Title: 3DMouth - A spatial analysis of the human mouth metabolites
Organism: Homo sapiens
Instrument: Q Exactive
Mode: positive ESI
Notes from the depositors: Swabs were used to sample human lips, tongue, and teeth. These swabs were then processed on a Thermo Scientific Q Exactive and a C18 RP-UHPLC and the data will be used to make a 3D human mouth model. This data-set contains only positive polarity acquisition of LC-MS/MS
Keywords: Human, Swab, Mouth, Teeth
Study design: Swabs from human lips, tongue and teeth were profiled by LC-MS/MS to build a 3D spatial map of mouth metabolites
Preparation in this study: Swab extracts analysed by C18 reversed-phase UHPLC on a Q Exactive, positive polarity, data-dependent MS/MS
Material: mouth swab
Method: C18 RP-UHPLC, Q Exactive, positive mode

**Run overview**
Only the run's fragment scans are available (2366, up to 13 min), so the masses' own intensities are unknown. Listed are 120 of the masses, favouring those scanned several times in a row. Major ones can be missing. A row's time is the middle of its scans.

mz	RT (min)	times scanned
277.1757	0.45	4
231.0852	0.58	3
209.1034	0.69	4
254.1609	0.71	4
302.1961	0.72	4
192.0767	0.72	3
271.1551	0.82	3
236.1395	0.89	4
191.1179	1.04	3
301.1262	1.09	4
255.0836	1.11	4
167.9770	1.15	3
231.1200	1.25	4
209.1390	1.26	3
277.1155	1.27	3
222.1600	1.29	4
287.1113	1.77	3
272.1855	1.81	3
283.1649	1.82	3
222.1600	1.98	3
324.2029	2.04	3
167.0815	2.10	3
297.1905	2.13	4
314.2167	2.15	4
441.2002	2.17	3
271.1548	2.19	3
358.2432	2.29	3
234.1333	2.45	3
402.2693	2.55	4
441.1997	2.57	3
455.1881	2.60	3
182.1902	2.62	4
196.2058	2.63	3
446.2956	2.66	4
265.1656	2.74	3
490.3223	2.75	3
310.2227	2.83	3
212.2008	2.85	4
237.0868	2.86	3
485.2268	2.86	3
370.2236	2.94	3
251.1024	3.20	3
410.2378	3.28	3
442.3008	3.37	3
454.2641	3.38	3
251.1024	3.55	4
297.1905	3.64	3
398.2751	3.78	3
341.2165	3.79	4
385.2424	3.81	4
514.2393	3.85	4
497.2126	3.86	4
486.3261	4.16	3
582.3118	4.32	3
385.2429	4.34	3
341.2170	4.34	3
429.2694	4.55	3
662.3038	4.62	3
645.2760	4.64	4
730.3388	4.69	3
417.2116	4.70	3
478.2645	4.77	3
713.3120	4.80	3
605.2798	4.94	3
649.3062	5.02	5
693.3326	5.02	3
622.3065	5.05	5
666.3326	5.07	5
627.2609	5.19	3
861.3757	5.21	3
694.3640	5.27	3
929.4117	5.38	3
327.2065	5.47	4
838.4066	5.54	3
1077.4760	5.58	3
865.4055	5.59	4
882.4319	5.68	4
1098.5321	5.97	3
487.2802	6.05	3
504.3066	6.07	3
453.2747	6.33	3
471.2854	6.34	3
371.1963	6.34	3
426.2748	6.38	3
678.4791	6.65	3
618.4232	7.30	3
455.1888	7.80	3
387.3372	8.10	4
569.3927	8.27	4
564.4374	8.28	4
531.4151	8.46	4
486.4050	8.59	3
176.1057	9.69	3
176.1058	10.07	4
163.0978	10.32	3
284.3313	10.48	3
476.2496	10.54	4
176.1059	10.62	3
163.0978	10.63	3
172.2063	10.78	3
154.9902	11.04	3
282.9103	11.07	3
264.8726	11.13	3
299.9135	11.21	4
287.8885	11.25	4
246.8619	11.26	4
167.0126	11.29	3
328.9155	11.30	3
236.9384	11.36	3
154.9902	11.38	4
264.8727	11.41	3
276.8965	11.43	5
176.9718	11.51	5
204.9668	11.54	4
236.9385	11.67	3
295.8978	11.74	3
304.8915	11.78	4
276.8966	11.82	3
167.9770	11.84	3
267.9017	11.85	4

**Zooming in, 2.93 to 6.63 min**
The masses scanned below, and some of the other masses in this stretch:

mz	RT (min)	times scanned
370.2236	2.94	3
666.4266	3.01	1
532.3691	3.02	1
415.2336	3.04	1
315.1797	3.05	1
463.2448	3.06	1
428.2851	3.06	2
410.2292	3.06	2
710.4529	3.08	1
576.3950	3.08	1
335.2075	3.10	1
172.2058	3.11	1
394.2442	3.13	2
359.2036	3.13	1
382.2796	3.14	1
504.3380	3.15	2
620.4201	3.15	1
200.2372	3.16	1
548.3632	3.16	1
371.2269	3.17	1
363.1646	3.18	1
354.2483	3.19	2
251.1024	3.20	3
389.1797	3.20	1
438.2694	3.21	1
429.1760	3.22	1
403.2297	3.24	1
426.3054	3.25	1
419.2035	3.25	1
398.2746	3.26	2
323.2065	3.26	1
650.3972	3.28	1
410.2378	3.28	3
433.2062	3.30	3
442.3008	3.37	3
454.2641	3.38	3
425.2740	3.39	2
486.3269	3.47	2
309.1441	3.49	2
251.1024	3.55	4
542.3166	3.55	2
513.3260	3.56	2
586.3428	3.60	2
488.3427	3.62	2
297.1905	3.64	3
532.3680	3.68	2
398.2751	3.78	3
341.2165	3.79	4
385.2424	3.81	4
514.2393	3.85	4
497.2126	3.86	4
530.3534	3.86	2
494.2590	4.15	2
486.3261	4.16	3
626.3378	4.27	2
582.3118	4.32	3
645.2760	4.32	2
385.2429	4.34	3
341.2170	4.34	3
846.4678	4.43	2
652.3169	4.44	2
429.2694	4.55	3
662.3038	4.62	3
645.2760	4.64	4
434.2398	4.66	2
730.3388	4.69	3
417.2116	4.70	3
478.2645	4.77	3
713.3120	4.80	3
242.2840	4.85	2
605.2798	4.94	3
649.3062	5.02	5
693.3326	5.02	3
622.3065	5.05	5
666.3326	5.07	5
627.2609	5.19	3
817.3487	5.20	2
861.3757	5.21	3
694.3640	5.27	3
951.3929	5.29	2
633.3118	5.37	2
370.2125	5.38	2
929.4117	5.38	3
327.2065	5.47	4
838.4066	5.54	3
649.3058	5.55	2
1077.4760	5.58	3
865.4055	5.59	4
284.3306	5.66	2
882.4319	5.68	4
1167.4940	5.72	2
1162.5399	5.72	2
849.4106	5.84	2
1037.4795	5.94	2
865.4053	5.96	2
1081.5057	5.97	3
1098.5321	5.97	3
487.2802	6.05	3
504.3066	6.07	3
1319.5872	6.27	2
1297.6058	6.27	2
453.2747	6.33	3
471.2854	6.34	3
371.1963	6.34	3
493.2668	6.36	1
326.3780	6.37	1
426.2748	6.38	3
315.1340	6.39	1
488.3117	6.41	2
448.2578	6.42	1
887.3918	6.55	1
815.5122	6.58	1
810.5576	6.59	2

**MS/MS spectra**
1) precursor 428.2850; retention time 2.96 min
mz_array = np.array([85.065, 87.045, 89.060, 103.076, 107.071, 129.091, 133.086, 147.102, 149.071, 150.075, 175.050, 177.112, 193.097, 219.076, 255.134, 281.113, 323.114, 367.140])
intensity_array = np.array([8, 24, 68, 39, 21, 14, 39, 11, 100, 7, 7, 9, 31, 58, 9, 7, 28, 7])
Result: Best ion formula, uncertain: C19H42NO9+. Confidence 0.89.
Annotated peaks: 85.065 = C5H9O+; 87.045 = C4H7O2+; 89.060 = C4H9O2+; 103.076 = C5H11O2+; 107.071 = C4H11O3+; 129.091 = C7H13O2+; 147.102 = C7H15O3+; 177.112 = C8H17O4+

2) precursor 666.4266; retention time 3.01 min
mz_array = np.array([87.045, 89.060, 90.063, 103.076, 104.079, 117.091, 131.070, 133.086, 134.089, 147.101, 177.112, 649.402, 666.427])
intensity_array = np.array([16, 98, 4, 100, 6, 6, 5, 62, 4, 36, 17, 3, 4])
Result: [M+NH4]+ of C29H60O15, probably COCCOCCOCCOCCOCCOCCOCCOCCOCCOCCOCCOCCOCCOCCO. Confidence 0.72. Likely class: Organooxygen compounds.
Annotated peaks: 87.045 = C4H7O2+; 89.060 = C4H9O2+; 103.076 = C5H11O2+ (piece *CCOCCOC); 117.091 = C6H13O2+; 131.070 = C6H11O3+; 147.101 = C7H15O3+ (piece *CCOCCOCCOC); 177.112 = C8H17O4+; 666.427 = C29H64NO15+ precursor
Structure candidates for C29H60O15 [M+NH4]+, most likely first: COCCOCCOCCOCCOCCOCCOCCOCCOCCOCCOCCOCCOCCOCCO 0.72; none of these 0.28

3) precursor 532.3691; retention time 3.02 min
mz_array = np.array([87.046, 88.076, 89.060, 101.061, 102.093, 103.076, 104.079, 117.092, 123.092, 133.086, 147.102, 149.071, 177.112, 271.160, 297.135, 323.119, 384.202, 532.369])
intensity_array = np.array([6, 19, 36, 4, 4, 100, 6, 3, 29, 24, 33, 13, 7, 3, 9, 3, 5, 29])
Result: Best ion formula, uncertain: C24H54NO11+. Confidence 0.54.
Annotated peaks: 87.046 = C4H7O2+; 89.060 = C4H9O2+; 103.076 = C5H11O2+; 147.102 = C7H15O3+; 177.112 = C8H17O4+; 532.369 = C24H54NO11+ precursor
Structure candidates for C24H50O11 [M+NH4]+, most likely first: COCCOCCOCCOCCOCCOCCOCCOCCOCCOCCOC(C)C 0.38; none of these 0.62

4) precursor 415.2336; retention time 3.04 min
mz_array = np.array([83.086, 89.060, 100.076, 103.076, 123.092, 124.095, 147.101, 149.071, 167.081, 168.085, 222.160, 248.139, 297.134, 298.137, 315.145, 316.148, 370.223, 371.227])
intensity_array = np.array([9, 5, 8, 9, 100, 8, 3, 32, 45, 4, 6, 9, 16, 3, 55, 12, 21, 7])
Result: Best ion formula, uncertain: C22H31N4O4+. Confidence 0.78.
Annotated peaks: 83.086 = C6H11+; 100.076 = C5H10NO+; 103.076 = C5H11O2+; 123.092 = C7H11N2+; 149.071 = C8H9N2O+; 167.081 = C8H11N2O2+; 222.160 = C12H20N3O+; 248.139 = C13H18N3O2+; 297.134 = C16H17N4O2+; 315.145 = C16H19N4O3+

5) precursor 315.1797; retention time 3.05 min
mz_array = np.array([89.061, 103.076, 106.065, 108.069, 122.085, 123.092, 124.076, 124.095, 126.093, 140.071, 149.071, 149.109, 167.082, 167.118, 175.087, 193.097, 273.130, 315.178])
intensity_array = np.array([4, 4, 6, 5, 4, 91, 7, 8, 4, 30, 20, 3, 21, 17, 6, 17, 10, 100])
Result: Composition C14H28NaO6+; not identified further. This ion alone may not settle the call. Much of the strong signal is not assigned to this ion.

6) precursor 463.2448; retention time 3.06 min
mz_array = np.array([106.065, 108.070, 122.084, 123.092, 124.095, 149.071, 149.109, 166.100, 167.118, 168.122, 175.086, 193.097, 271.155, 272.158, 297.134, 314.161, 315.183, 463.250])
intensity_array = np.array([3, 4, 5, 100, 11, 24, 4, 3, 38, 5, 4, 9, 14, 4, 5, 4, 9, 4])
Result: C25H31N6O3+; most likely C25H30N6O3 as [M+H]+. No structure assigned. Confidence 0.87. Likely class: Benzene and substituted derivatives.
Annotated peaks: 123.092 = C7H11N2+; 149.071 = C8H9N2O+; 149.109 = C9H13N2+; 167.118 = C9H15N2O+; 175.086 = C10H11N2O+; 193.097 = C10H13N2O2+; 297.134 = C16H17N4O2+; 463.250 = C25H31N6O3+ precursor

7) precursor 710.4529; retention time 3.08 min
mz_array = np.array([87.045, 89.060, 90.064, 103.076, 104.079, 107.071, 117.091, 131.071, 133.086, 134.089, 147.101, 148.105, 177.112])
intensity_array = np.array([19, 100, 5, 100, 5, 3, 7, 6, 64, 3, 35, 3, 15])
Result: Tentatively COCCOCCOCCOCCOCCOCCOCCOCCOCCOCCOCCOCCOCCOCCOCCO (C31H64O16, [M+NH4]+). Confidence 0.62. Likely class: Organooxygen compounds.
Annotated peaks: 87.045 = C4H7O2+; 89.060 = C4H9O2+; 103.076 = C5H11O2+; 117.091 = C6H13O2+; 131.071 = C6H11O3+; 147.101 = C7H15O3+; 177.112 = C8H17O4+
Structure candidates for C31H64O16 [M+NH4]+, most likely first: COCCOCCOCCOCCOCCOCCOCCOCCOCCOCCOCCOCCOCCOCCOCCO 0.62; none of these 0.38

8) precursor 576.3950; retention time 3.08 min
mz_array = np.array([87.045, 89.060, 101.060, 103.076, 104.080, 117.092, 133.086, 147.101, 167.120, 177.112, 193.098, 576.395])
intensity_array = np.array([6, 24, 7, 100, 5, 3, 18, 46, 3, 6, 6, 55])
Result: C26H58NO12+; most likely C26H54O12 as [M+NH4]+. No structure assigned. Confidence 0.76. Likely class: Organooxygen compounds.
Annotated peaks: 87.045 = C4H7O2+; 89.060 = C4H9O2+; 101.060 = C5H9O2+; 103.076 = C5H11O2+; 147.101 = C7H15O3+; 177.112 = C8H17O4+; 576.395 = C26H58NO12+ precursor
Structure candidates for C26H54O12 [M+NH4]+, most likely first: COCCOCCOCCOCCOCCOCCOCCOCCOCCOCCOCCOC(C)C 0.47; CCCOCCOCCOCCOCCOCCOCCOCCOCCOCCOCCOCCOC 0.10; CCOCCOCCOCCOCCOCCOCCOCCOCCOCCOCCOCCOCC 0.03; none of these 0.40

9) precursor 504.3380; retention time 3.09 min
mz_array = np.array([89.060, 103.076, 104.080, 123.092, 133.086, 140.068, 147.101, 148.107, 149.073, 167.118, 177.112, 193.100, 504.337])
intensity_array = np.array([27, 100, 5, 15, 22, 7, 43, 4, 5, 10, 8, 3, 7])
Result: C22H50NO11+; most likely C22H46O11 as [M+NH4]+. No structure assigned. Confidence 0.97. Likely class: Organooxygen compounds.
Annotated peaks: 89.060 = C4H9O2+; 103.076 = C5H11O2+; 147.101 = C7H15O3+; 177.112 = C8H17O4+; 504.337 = C22H50NO11+ precursor
Structure candidates for C22H46O11 [M+NH4]+, most likely first: COCCOCCOCCOCCOCCOCCOCCOCCOCCOCCOC 0.27; none of these 0.73

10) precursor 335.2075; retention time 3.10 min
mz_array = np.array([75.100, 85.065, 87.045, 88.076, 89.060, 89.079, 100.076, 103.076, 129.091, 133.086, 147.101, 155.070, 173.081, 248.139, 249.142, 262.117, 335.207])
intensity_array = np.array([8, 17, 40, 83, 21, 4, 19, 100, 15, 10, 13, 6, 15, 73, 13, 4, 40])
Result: C17H27N4O3+; most likely C17H26N4O3 as [M+H]+. No structure assigned. Confidence 0.85. Likely class: Benzene and substituted derivatives. This scan alone may not settle the call.
Annotated peaks: 85.065 = C5H9O+; 87.045 = C4H7O2+; 88.076 = C4H10NO+; 100.076 = C5H10NO+; 103.076 = C5H11O2+; 129.091 = C7H13O2+; 147.101 = C7H15O3+; 248.139 = C13H18N3O2+; 335.207 = C17H27N4O3+ precursor

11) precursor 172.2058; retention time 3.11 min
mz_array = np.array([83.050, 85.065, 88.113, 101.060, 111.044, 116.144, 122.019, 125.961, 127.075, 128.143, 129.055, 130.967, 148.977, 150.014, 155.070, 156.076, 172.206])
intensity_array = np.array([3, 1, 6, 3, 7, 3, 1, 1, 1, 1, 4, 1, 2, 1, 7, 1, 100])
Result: Mass differences fit C4H8 to 116.144. Fragments with one fitting formula: 128.143 C8H18N+, 116.144 C7H18N+, 88.113 C5H14N+.

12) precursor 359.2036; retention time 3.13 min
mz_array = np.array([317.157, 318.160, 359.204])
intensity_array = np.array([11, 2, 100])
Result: C16H32NaO7+; most likely C16H32O7 as [M+Na]+. No structure assigned. This scan alone may not settle the call. Confidence 0.75.
Annotated peaks: 317.157 = C13H26NaO7+; 359.204 = C16H32NaO7+ precursor
Structure candidates for C16H32O7 [M+Na]+, most likely first: C=CCOCCOCCOCCOCCOCCOCCOC 0.20; none of these 0.80

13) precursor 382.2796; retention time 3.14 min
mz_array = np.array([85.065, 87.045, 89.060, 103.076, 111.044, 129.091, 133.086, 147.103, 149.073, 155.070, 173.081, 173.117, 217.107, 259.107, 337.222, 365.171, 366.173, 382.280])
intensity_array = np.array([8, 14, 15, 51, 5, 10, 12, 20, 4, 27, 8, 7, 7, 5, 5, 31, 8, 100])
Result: Fragments with one fitting formula: 89.060 C4H9O2+, 87.045 C4H7O2+. Often a marker: 89.060 (polyethylene glycol unit); isomers are possible.

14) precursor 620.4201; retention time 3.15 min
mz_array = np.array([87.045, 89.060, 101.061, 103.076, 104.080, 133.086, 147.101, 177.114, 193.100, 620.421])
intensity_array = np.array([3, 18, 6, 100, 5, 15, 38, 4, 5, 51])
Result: C28H62NO13+; most likely C28H58O13 as [M+NH4]+. No structure assigned. Confidence 0.79. Likely class: Organooxygen compounds.
Annotated peaks: 89.060 = C4H9O2+; 101.061 = C5H9O2+; 103.076 = C5H11O2+; 147.101 = C7H15O3+; 193.100 = C15H13+; 620.421 = C28H62NO13+ precursor

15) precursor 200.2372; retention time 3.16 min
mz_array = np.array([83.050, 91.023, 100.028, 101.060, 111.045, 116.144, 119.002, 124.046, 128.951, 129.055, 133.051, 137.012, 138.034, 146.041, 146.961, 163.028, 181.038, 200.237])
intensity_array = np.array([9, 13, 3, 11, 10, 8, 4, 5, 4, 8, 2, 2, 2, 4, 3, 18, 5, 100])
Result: Best ion formula, uncertain: C13H30N+.

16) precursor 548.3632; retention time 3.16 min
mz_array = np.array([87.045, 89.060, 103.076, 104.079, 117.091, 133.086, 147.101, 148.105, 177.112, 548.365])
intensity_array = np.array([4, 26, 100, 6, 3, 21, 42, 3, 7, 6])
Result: Tentatively COCCOCCOCCOCCOCCOCCOCCOCCOCCOCCOCCOC (C24H50O12, [M+NH4]+). Confidence 0.56. Likely class: Organooxygen compounds.
Annotated peaks: 89.060 = C4H9O2+; 103.076 = C5H11O2+; 147.101 = C7H15O3+; 177.112 = C8H17O4+; 548.365 = C24H54NO12+ precursor
Structure candidates for C24H50O12 [M+NH4]+, most likely first: COCCOCCOCCOCCOCCOCCOCCOCCOCCOCCOCCOC 0.56; none of these 0.44

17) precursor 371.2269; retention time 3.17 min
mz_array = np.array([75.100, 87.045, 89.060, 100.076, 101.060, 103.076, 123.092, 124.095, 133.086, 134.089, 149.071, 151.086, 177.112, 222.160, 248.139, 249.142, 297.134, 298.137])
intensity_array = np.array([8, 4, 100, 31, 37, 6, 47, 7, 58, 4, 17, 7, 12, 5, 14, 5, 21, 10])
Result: Tentatively Octaethylene glycol, OCCOCCOCCOCCOCCOCCOCCOCCO (C16H34O9, [M+H]+). Confidence 0.54.
Annotated peaks: 87.045 = C4H7O2+; 89.060 = C4H9O2+; 101.060 = C5H9O2+; 103.076 = C5H11O2+; 177.112 = C8H17O4+
Structure candidates for C16H34O9 [M+H]+, most likely first: Octaethylene glycol, OCCOCCOCCOCCOCCOCCOCCOCCO 0.54; none of these 0.46

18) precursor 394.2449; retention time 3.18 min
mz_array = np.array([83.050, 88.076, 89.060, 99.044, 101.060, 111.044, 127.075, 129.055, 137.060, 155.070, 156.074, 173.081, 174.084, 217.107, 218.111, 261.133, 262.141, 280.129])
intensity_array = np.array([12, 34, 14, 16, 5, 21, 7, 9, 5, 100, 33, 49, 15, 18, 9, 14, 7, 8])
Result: Best ion formula, uncertain: C18H36NO8+. This scan alone may not settle the call. Confidence 0.74.
Annotated peaks: 83.050 = C5H7O+; 88.076 = C4H10NO+; 89.060 = C4H9O2+; 99.044 = C5H7O2+; 101.060 = C5H9O2+; 111.044 = C6H7O2+; 127.075 = C7H11O2+; 129.055 = C6H9O3+; 137.060 = C8H9O2+; 217.107 = C10H17O5+; 261.133 = C12H21O6+

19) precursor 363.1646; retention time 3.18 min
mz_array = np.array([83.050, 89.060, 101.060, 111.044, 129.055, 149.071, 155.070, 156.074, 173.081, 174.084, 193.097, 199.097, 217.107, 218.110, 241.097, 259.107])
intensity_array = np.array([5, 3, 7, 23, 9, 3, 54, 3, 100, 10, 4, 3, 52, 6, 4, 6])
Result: Tentatively O=C(O)CCCCC(=O)OCCOCCOC(=O)CCCCC(=O)O (C16H26O9, [M+H]+). Confidence 0.57. Likely class: Carboxylic acids and derivatives.
Annotated peaks: 83.050 = C5H7O+; 101.060 = C5H9O2+; 111.044 = C6H7O2+; 129.055 = C6H9O3+; 217.107 = C10H17O5+
Structure candidates for C16H26O9 [M+H]+, most likely first: O=C(O)CCCCC(=O)OCCOCCOC(=O)CCCCC(=O)O 0.57; none of these 0.43

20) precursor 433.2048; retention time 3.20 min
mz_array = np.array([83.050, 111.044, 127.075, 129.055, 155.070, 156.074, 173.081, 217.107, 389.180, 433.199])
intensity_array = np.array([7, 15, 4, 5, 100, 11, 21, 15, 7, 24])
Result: Tentatively 1,4,7,14,17,20-hexaoxacyclohexacosane-8,13,21,26-tetrone, O=C1CCCCC(=O)OCCOCCOC(=O)CCCCC(=O)OCCOCCO1 (C20H32O10, [M+H]+). Confidence 0.67. Likely class: Carboxylic acids and derivatives.
Annotated peaks: 83.050 = C5H7O+; 111.044 = C6H7O2+; 127.075 = C7H11O2+; 129.055 = C6H9O3+; 217.107 = C10H17O5+; 389.180 = C18H29O9+
Structure candidates for C20H32O10 [M+H]+, most likely first: 1,4,7,14,17,20-hexaoxacyclohexacosane-8,13,21,26-tetrone, O=C1CCCCC(=O)OCCOCCOC(=O)CCCCC(=O)OCCOCCO1 0.67; none of these 0.33

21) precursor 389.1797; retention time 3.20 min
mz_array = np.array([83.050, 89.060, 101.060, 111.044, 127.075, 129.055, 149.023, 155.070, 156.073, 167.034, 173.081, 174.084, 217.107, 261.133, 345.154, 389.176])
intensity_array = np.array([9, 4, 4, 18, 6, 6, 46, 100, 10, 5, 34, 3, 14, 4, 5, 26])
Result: Tentatively 1,4,7,14,17-pentaoxacyclotricosane-8,13,18,23-tetrone, O=C1CCCCC(=O)OCCOC(=O)CCCCC(=O)OCCOCCO1 (C18H28O9, [M+H]+). Confidence 0.65.
Annotated peaks: 83.050 = C5H7O+; 89.060 = C4H9O2+; 101.060 = C5H9O2+; 111.044 = C6H7O2+; 127.075 = C7H11O2+; 129.055 = C6H9O3+; 149.023 = C8H5O3+; 167.034 = C8H7O4+; 217.107 = C10H17O5+; 345.154 = C16H25O8+
Structure candidates for C18H28O9 [M+H]+, most likely first: 1,4,7,14,17-pentaoxacyclotricosane-8,13,18,23-tetrone, O=C1CCCCC(=O)OCCOC(=O)CCCCC(=O)OCCOCCO1 0.65; none of these 0.35

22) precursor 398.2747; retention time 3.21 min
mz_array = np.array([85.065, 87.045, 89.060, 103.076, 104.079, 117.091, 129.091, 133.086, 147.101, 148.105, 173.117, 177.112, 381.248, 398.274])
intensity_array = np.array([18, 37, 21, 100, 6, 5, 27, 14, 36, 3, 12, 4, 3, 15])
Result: Tentatively C=CCOCCOCCOCCOCCOCCOCCOCCOC (C18H36O8, [M+NH4]+). Confidence 0.69. Likely class: Organooxygen compounds.
Annotated peaks: 85.065 = C5H9O+; 87.045 = C4H7O2+; 89.060 = C4H9O2+; 103.076 = C5H11O2+; 117.091 = C6H13O2+; 129.091 = C7H13O2+; 147.101 = C7H15O3+; 173.117 = C9H17O3+; 398.274 = C18H40NO8+ precursor
Structure candidates for C18H36O8 [M+NH4]+, most likely first: C=CCOCCOCCOCCOCCOCCOCCOCCOC 0.69; none of these 0.31

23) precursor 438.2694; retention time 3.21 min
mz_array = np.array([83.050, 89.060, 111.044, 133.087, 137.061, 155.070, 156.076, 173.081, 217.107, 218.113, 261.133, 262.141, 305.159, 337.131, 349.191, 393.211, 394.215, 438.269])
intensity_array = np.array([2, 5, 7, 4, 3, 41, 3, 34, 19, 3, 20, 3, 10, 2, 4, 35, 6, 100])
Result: Mass differences fit C2H7N to 393.211. Fragments with one fitting formula: 89.060 C4H9O2+.

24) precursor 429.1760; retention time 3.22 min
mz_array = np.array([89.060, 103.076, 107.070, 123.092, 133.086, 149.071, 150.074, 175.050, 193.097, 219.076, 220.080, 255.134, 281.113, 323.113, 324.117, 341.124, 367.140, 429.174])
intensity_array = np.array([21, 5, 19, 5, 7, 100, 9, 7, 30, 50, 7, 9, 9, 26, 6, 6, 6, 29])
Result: Best ion formula, uncertain: C21H25N4O6+. Confidence 0.56.
Annotated peaks: 103.076 = C5H11O2+; 107.070 = C4H11O3+; 123.092 = C7H11N2+; 149.071 = C8H9N2O+; 175.050 = C9H7N2O2+; 193.097 = C10H13N2O2+; 219.076 = C11H11N2O3+; 281.113 = C13H17N2O5+; 323.113 = C17H15N4O3+; 341.124 = C17H17N4O4+; 367.140 = C19H19N4O4+; 429.174 = C21H25N4O6+ precursor
Structure candidates for C21H24N4O6 [M+H]+, most likely first: Cc1ccc(NC(=O)Nc2ccc(C)c(NC(=O)OCCOCCO)c2)cc1N=C=O (in silico) 0.14; none of these 0.86

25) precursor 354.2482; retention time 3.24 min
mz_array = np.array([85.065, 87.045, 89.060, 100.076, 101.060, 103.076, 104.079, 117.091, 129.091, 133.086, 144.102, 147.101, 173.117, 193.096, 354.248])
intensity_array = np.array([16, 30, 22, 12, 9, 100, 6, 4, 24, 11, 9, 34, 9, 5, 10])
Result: Elutes with scan 12, and the two masses fit one molecule, C16H32O7, as [M+Na]+ there and [M+NH4]+ here. So this ion is probably C16H36NO7+.
Annotated peaks: 85.065 = C5H9O+; 87.045 = C4H7O2+; 89.060 = C4H9O2+; 101.060 = C5H9O2+; 103.076 = C5H11O2+; 129.091 = C7H13O2+; 147.101 = C7H15O3+; 173.117 = C9H17O3+; 354.248 = C16H36NO7+ precursor

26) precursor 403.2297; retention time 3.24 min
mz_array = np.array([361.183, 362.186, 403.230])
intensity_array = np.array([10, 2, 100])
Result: Appears at about the same time as scan 22, and the two masses fit one molecule, C18H36O8, as [M+NH4]+ there and [M+Na]+ here. The ion is then C18H36NaO8+.
Annotated peaks: 361.183 = C15H30NaO8+; 403.230 = C18H36NaO8+ precursor

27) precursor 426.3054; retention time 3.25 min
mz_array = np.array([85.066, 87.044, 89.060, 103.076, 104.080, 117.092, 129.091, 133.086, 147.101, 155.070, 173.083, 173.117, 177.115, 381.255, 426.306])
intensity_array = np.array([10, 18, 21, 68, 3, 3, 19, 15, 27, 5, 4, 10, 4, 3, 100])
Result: Fragments with one fitting formula: 89.060 C4H9O2+, 87.044 C4H7O2+. Often a marker: 89.060 (polyethylene glycol unit); isomers are possible.

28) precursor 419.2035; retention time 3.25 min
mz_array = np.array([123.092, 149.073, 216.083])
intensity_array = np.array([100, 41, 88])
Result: Appears at about the same time as scan 22, and the two masses fit one molecule, C18H36O8, as [M+NH4]+ there and [M+K]+ here. That would make the ion C18H36KO8+.

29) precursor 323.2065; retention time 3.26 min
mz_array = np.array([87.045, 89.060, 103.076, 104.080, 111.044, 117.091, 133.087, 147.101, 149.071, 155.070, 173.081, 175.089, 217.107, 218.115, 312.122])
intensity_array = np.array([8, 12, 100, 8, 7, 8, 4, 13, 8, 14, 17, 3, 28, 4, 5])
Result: C15H31O7+; most likely C15H30O7 as [M+H]+. No structure assigned. Confidence 0.88.
Annotated peaks: 87.045 = C4H7O2+; 89.060 = C4H9O2+; 103.076 = C5H11O2+; 111.044 = C6H7O2+; 117.091 = C6H13O2+; 147.101 = C7H15O3+

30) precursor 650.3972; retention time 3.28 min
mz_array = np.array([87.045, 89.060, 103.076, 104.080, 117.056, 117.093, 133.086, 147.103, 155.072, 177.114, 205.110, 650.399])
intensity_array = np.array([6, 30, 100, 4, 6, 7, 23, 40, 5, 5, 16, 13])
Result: C28H60NO15+; most likely C28H56O15 as [M+NH4]+. No structure assigned. Confidence 0.84. Likely class: Carboxylic acids and derivatives.
Annotated peaks: 87.045 = C4H7O2+; 89.060 = C4H9O2+; 103.076 = C5H11O2+; 117.056 = C5H9O3+; 117.093 = C6H13O2+; 147.103 = C7H15O3+; 177.114 = C8H17O4+; 650.399 = C28H60NO15+ precursor
Structure candidates for C28H56O15 [M+NH4]+, most likely first: COCCOCCOCCOCCOCCOCCOCCOCCOCCOCCOCCOCCOCC(=O)OC 0.26; COCCOCCOCCOCCOCCOCCOCCOCCOCCOCCOCCOCCOCCC(=O)O 0.21; none of these 0.53

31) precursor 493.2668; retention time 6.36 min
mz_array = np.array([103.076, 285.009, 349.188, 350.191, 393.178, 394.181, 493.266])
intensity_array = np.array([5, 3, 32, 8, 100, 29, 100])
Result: C27H38N2NaO5+; most likely C27H38N2O5 as [M+Na]+. No structure assigned. This ion alone may not settle the call. Confidence 0.83.
Annotated peaks: 103.076 = C5H11O2+; 393.178 = C21H26N2NaO4+; 493.266 = C27H38N2NaO5+ precursor

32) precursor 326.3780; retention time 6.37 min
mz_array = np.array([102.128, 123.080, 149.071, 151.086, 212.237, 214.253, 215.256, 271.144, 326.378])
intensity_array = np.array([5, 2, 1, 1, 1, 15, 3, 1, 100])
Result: Best ion formula, uncertain: C22H48N+. Confidence 0.77.
Annotated peaks: 102.128 = C6H16N+; 212.237 = C14H30N+; 214.253 = C14H32N+; 326.378 = C22H48N+ precursor

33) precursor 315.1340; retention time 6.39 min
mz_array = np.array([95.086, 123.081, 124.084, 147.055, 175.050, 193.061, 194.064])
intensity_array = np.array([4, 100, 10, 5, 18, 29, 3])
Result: Best ion formula, uncertain: C17H19N2O4+. Confidence 0.69.
Annotated peaks: 95.086 = C7H11+; 123.081 = C8H11O+; 147.055 = C8H7N2O+; 175.050 = C9H7N2O2+; 193.061 = C9H9N2O3+

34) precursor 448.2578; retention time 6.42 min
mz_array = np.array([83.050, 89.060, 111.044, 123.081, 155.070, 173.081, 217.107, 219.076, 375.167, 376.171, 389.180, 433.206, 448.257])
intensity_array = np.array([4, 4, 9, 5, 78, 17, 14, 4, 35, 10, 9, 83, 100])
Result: Best ion formula, uncertain: C25H35N3NaO3+. This ion alone may not settle the call. Confidence 0.79.
Annotated peaks: 83.050 = C5H7O+; 111.044 = C6H7O2+; 123.081 = C8H11O+; 375.167 = C21H24N2NaO3+; 389.180 = C22H26N2NaO3+; 448.257 = C25H35N3NaO3+ precursor

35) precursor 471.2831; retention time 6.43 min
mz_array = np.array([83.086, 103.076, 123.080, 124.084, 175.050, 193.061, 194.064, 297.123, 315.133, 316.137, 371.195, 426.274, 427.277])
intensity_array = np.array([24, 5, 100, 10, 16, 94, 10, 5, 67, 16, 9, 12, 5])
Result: Elutes with scan 31, and the two masses fit one molecule, C27H38N2O5, as [M+Na]+ there and [M+H]+ here. The ion is then C27H39N2O5+.
Annotated peaks: 83.086 = C6H11+; 103.076 = C5H11O2+; 123.080 = C8H11O+; 175.050 = C9H7N2O2+; 193.061 = C9H9N2O3+; 297.123 = C17H17N2O3+; 315.133 = C17H19N2O4+; 371.195 = C21H27N2O4+

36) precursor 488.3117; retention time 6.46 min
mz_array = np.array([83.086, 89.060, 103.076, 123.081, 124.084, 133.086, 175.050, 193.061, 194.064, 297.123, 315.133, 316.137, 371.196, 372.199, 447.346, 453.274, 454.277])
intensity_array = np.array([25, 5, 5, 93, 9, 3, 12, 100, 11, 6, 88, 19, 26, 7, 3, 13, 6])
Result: Elutes with scan 31, and together they fit one molecule, C27H38N2O5, as [M+Na]+ there and [M+NH4]+ here. So this ion is probably C27H42N3O5+.
Annotated peaks: 83.086 = C6H11+; 103.076 = C5H11O2+; 123.081 = C8H11O+; 175.050 = C9H7N2O2+; 193.061 = C9H9N2O3+; 315.133 = C17H19N2O4+; 371.196 = C21H27N2O4+; 453.274 = C27H37N2O4+

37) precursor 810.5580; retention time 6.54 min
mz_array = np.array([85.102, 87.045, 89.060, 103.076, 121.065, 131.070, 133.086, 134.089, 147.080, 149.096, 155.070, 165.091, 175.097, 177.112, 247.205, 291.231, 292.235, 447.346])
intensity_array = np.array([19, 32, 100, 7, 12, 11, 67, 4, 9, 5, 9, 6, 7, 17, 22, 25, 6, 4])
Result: [M+NH4]+ of C41H76O14; a weak lead is CCCCCCCCCc1ccc(OCCOCCOCCOCCOCCOCCOCCOCCOCCOCCOCCOCCOCCO)cc1 or something close to it. Confidence 0.52. Likely class: Phenol ethers.
Annotated peaks: 85.102 = C6H13+; 87.045 = C4H7O2+; 89.060 = C4H9O2+; 103.076 = C5H11O2+; 121.065 = C8H9O+; 131.070 = C6H11O3+; 147.080 = C10H11O+; 149.096 = C10H13O+; 165.091 = C10H13O2+; 175.097 = C8H15O4+; 177.112 = C8H17O4+; 247.205 = C17H27O+; 291.231 = C19H31O2+
Structure candidates for C41H76O14 [M+NH4]+, most likely first: CCCCCCCCCc1ccc(OCCOCCOCCOCCOCCOCCOCCOCCOCCOCCOCCOCCOCCO)cc1 0.23; CCCCCCC(C)(C)c1ccc(OCCOCCOCCOCCOCCOCCOCCOCCOCCOCCOCCOCCOCCO)cc1 0.05; CCC(C)CCC(CC)c1ccc(OCCOCCOCCOCCOCCOCCOCCOCCOCCOCCOCCOCCOCCO)cc1 0.05; CCCCCC(C)(CC)c1ccc(OCCOCCOCCOCCOCCOCCOCCOCCOCCOCCOCCOCCOCCO)cc1 0.03; none of these 0.64

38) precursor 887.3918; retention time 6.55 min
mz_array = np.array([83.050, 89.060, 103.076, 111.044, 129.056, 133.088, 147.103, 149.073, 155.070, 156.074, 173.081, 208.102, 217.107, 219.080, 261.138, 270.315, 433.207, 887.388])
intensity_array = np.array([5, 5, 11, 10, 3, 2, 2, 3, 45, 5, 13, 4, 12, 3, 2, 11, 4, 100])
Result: C40H64NaO20+; most likely C40H64O20 as [M+Na]+. No structure assigned. This ion alone may not settle the call. Confidence 0.84.
Annotated peaks: 83.050 = C5H7O+; 89.060 = C4H9O2+; 103.076 = C5H11O2+; 111.044 = C6H7O2+; 129.056 = C6H9O3+; 147.103 = C7H15O3+; 887.388 = C40H64NaO20+ precursor

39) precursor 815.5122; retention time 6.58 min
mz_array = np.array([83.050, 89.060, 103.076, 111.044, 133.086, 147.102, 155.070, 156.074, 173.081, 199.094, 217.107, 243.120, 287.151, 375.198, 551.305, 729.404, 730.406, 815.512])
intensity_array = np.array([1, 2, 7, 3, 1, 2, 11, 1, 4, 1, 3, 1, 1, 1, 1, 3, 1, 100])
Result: Elutes with scan 37, and together they fit one molecule, C41H76O14, as [M+NH4]+ there and [M+Na]+ here. That would make the ion C41H76NaO14+.
Annotated peaks: 83.050 = C5H7O+; 89.060 = C4H9O2+; 103.076 = C5H11O2+; 111.044 = C6H7O2+; 147.102 = C7H15O3+; 199.094 = C8H16NaO4+; 287.151 = C14H23O6+; 729.404 = C35H62NaO14+; 815.512 = C41H76NaO14+ precursor

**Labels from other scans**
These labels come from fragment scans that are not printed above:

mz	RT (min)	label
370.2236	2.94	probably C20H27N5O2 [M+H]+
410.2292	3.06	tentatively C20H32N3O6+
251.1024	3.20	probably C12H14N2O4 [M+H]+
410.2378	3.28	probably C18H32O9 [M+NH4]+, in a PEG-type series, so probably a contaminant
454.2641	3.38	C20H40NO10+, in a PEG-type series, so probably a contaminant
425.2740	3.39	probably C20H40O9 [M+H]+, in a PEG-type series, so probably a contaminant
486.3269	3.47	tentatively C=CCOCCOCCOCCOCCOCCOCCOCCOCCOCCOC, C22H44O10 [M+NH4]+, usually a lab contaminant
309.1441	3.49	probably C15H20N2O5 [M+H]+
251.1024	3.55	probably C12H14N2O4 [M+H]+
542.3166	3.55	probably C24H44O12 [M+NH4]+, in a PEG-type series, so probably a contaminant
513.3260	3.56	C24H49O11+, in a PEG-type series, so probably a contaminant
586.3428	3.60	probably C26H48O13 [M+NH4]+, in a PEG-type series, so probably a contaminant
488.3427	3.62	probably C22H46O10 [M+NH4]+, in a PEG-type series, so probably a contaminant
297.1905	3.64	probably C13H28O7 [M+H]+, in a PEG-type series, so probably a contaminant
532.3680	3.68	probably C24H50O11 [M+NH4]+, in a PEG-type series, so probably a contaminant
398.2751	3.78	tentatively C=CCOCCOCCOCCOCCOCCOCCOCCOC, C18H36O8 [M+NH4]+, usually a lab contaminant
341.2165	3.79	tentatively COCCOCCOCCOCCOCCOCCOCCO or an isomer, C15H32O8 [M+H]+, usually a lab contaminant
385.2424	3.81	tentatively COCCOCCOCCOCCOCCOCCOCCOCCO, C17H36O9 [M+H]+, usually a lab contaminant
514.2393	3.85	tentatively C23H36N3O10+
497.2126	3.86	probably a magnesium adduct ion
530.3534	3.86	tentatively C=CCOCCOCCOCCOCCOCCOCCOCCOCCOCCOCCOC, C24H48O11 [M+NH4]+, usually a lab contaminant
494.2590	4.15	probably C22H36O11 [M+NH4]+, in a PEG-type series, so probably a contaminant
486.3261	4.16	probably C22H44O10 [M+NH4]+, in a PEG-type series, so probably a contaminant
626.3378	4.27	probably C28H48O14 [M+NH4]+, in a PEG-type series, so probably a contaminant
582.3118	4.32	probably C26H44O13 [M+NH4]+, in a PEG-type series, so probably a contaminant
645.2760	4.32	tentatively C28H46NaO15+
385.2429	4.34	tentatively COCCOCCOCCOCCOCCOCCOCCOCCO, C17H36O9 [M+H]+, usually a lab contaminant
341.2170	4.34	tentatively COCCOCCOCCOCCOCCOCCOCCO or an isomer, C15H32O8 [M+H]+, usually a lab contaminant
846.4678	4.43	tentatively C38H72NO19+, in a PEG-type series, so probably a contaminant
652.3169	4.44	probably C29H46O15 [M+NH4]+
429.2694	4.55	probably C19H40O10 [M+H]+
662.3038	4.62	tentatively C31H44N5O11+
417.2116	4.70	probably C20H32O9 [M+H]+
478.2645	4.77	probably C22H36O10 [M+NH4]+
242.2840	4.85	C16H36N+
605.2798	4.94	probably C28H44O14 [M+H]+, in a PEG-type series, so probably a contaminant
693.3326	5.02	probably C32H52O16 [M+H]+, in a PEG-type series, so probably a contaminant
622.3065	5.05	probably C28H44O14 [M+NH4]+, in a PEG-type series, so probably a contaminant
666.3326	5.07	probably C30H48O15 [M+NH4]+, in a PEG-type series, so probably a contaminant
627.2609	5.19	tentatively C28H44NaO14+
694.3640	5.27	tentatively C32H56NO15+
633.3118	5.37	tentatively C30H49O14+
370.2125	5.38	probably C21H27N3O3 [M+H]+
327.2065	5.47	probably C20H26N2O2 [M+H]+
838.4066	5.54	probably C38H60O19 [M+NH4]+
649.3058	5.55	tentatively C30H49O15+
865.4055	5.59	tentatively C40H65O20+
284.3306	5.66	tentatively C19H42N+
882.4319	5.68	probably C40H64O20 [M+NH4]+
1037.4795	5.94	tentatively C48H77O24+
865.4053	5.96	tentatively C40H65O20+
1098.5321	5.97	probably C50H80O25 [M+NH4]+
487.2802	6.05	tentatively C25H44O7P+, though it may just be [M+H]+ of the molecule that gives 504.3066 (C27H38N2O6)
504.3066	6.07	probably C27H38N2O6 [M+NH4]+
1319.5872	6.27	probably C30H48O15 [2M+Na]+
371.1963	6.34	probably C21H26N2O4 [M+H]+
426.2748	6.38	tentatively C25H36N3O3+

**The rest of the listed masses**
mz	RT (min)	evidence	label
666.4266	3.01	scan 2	likely COCCOCCOCCOCCOCCOCCOCCOCCOCCOCCOCCOCCOCCOCCO, C29H60O15 [M+NH4]+, usually a lab contaminant
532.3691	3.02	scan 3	tentatively C24H54NO11+
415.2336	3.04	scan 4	tentatively C22H31N4O4+
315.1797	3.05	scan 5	probably C14H28NaO6+ (the spectrum may be mixed)
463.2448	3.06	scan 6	probably C25H30N6O3 [M+H]+
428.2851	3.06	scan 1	tentatively C19H42NO9+
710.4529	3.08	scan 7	tentatively COCCOCCOCCOCCOCCOCCOCCOCCOCCOCCOCCOCCOCCOCCOCCO, C31H64O16 [M+NH4]+, usually a lab contaminant
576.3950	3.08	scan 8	probably C26H54O12 [M+NH4]+
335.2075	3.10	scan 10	probably C17H26N4O3 [M+H]+
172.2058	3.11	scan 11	not assigned
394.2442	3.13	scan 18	tentatively C18H36NO8+, in a PEG-type series, so probably a contaminant
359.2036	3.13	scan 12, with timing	probably [M+Na]+ of the molecule that gives 354.2483 (C16H32O7), in a PEG-type series, so probably a contaminant
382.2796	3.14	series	likely a PEG-type polymer or detergent, in a series 44.026 Da apart in neutral mass
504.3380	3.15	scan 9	probably C22H46O11 [M+NH4]+
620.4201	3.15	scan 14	probably C28H58O13 [M+NH4]+
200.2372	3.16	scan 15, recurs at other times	tentatively C13H30N+ (perhaps background, or a peak's tail)
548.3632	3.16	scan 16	tentatively COCCOCCOCCOCCOCCOCCOCCOCCOCCOCCOCCOC, C24H50O12 [M+NH4]+, usually a lab contaminant
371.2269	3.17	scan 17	tentatively Octaethylene glycol, C16H34O9 [M+H]+, usually a lab contaminant
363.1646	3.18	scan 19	tentatively O=C(O)CCCCC(=O)OCCOCCOC(=O)CCCCC(=O)O, C16H26O9 [M+H]+, usually a lab contaminant
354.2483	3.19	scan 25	probably C16H32O7 [M+NH4]+, in a PEG-type series, so probably a contaminant
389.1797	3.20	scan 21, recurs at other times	tentatively 1,4,7,14,17-pentaoxacyclotricosane-8,13,18,23-tetrone, C18H28O9 [M+H]+, usually a lab contaminant (perhaps background, or a peak's tail)
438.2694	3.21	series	likely a PEG-type polymer or detergent, in a series 44.026 Da apart in neutral mass
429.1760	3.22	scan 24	tentatively C21H25N4O6+
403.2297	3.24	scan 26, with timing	probably [M+Na]+ of the molecule that gives 398.2746 (tentatively C=CCOCCOCCOCCOCCOCCOCCOCCOC), usually a lab contaminant
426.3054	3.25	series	likely a PEG-type polymer or detergent, in a series 44.026 Da apart in neutral mass
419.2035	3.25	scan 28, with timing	probably [M+K]+ of the molecule that gives 398.2746 (tentatively C=CCOCCOCCOCCOCCOCCOCCOCCOC), usually a lab contaminant
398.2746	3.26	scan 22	tentatively C=CCOCCOCCOCCOCCOCCOCCOCCOC, C18H36O8 [M+NH4]+, usually a lab contaminant
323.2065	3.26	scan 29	probably C15H30O7 [M+H]+
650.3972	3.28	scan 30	probably C28H56O15 [M+NH4]+
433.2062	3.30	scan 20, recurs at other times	tentatively 1,4,7,14,17,20-hexaoxacyclohexacosane-8,13,21,26-tetrone, C20H32O10 [M+H]+, usually a lab contaminant (perhaps background, or a peak's tail)
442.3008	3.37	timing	probably [M+NH4]+ of the molecule that gives 425.2740 (C20H40O9), in a PEG-type series, so probably a contaminant
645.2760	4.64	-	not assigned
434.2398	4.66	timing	probably [M+NH4]+ of the molecule that gives 417.2116 (C20H32O9)
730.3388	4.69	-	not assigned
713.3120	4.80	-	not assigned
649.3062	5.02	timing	probably [M+H]+ of the molecule that gives 666.3326 (C30H48O15), in a PEG-type series, so probably a contaminant
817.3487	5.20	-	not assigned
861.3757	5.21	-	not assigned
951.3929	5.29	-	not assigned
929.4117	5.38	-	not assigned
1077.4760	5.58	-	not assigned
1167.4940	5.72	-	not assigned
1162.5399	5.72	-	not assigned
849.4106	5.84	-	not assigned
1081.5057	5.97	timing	probably [M+H]+ of the molecule that gives 1098.5321 (C50H80O25)
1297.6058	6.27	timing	probably [2M+H]+ of the molecule that gives 1319.5872 (C30H48O15)
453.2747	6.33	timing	probably [M+H-H2O]+ of the molecule that gives 488.3117 (C27H38N2O5)
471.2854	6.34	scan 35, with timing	probably [M+H]+ of the molecule that gives 488.3117 (C27H38N2O5)
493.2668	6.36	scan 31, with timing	probably [M+Na]+ of the molecule that gives 488.3117 (C27H38N2O5)
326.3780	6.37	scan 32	tentatively C22H48N+
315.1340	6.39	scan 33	tentatively C17H19N2O4+
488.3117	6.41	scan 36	probably C27H38N2O5 [M+NH4]+
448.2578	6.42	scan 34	tentatively C25H35N3NaO3+
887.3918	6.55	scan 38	probably C40H64O20 [M+Na]+
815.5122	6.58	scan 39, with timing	probably [M+Na]+ of the molecule that gives 810.5576 (C41H76O14), usually a lab contaminant
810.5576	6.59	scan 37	tentatively CCCCCCCCCc1ccc(OCCOCCOCCOCCOCCOCCOCCOCCOCCOCCOCCOCCOCCO)cc1 or an isomer, C41H76O14 [M+NH4]+, usually a lab contaminant

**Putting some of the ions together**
- At 3.19 min, 2 masses probably come from one molecule, C16H32O7, in a PEG-type series, so probably a contaminant: 354.2483 [M+NH4]+ and 359.2036 [M+Na]+.
- At 3.26 min, 3 masses probably come from one molecule, tentatively C=CCOCCOCCOCCOCCOCCOCCOCCOC (C18H36O8), usually a lab contaminant: 398.2746 [M+NH4]+, 403.2297 [M+Na]+ and 419.2035 [M+K]+.
- At 3.39 min, 2 masses probably come from one molecule, C20H40O9, in a PEG-type series, so probably a contaminant: 425.2740 [M+H]+ and 442.3008 [M+NH4]+.
- At 4.70 min, 2 masses probably come from one molecule, C20H32O9: 417.2116 [M+H]+ and 434.2398 [M+NH4]+.
- At 5.07 min, 2 masses probably come from one molecule, C30H48O15, in a PEG-type series, so probably a contaminant: 666.3326 [M+NH4]+ and 649.3062 [M+H]+.
- At 5.97 min, 2 masses probably come from one molecule, C50H80O25: 1098.5321 [M+NH4]+ and 1081.5057 [M+H]+.
- At 6.27 min, 2 masses probably come from one molecule, C30H48O15: 1319.5872 [2M+Na]+ and 1297.6058 [2M+H]+.
- At 6.41 min, 4 masses probably come from one molecule, C27H38N2O5: 488.3117 [M+NH4]+, 471.2854 [M+H]+, 493.2668 [M+Na]+ and 453.2747 [M+H-H2O]+.
- At 6.59 min, 2 masses probably come from one molecule, tentatively CCCCCCCCCc1ccc(OCCOCCOCCOCCOCCOCCOCCOCCOCCOCCOCCOCCOCCO)cc1 or an isomer (C41H76O14), usually a lab contaminant: 810.5576 [M+NH4]+ and 815.5122 [M+Na]+.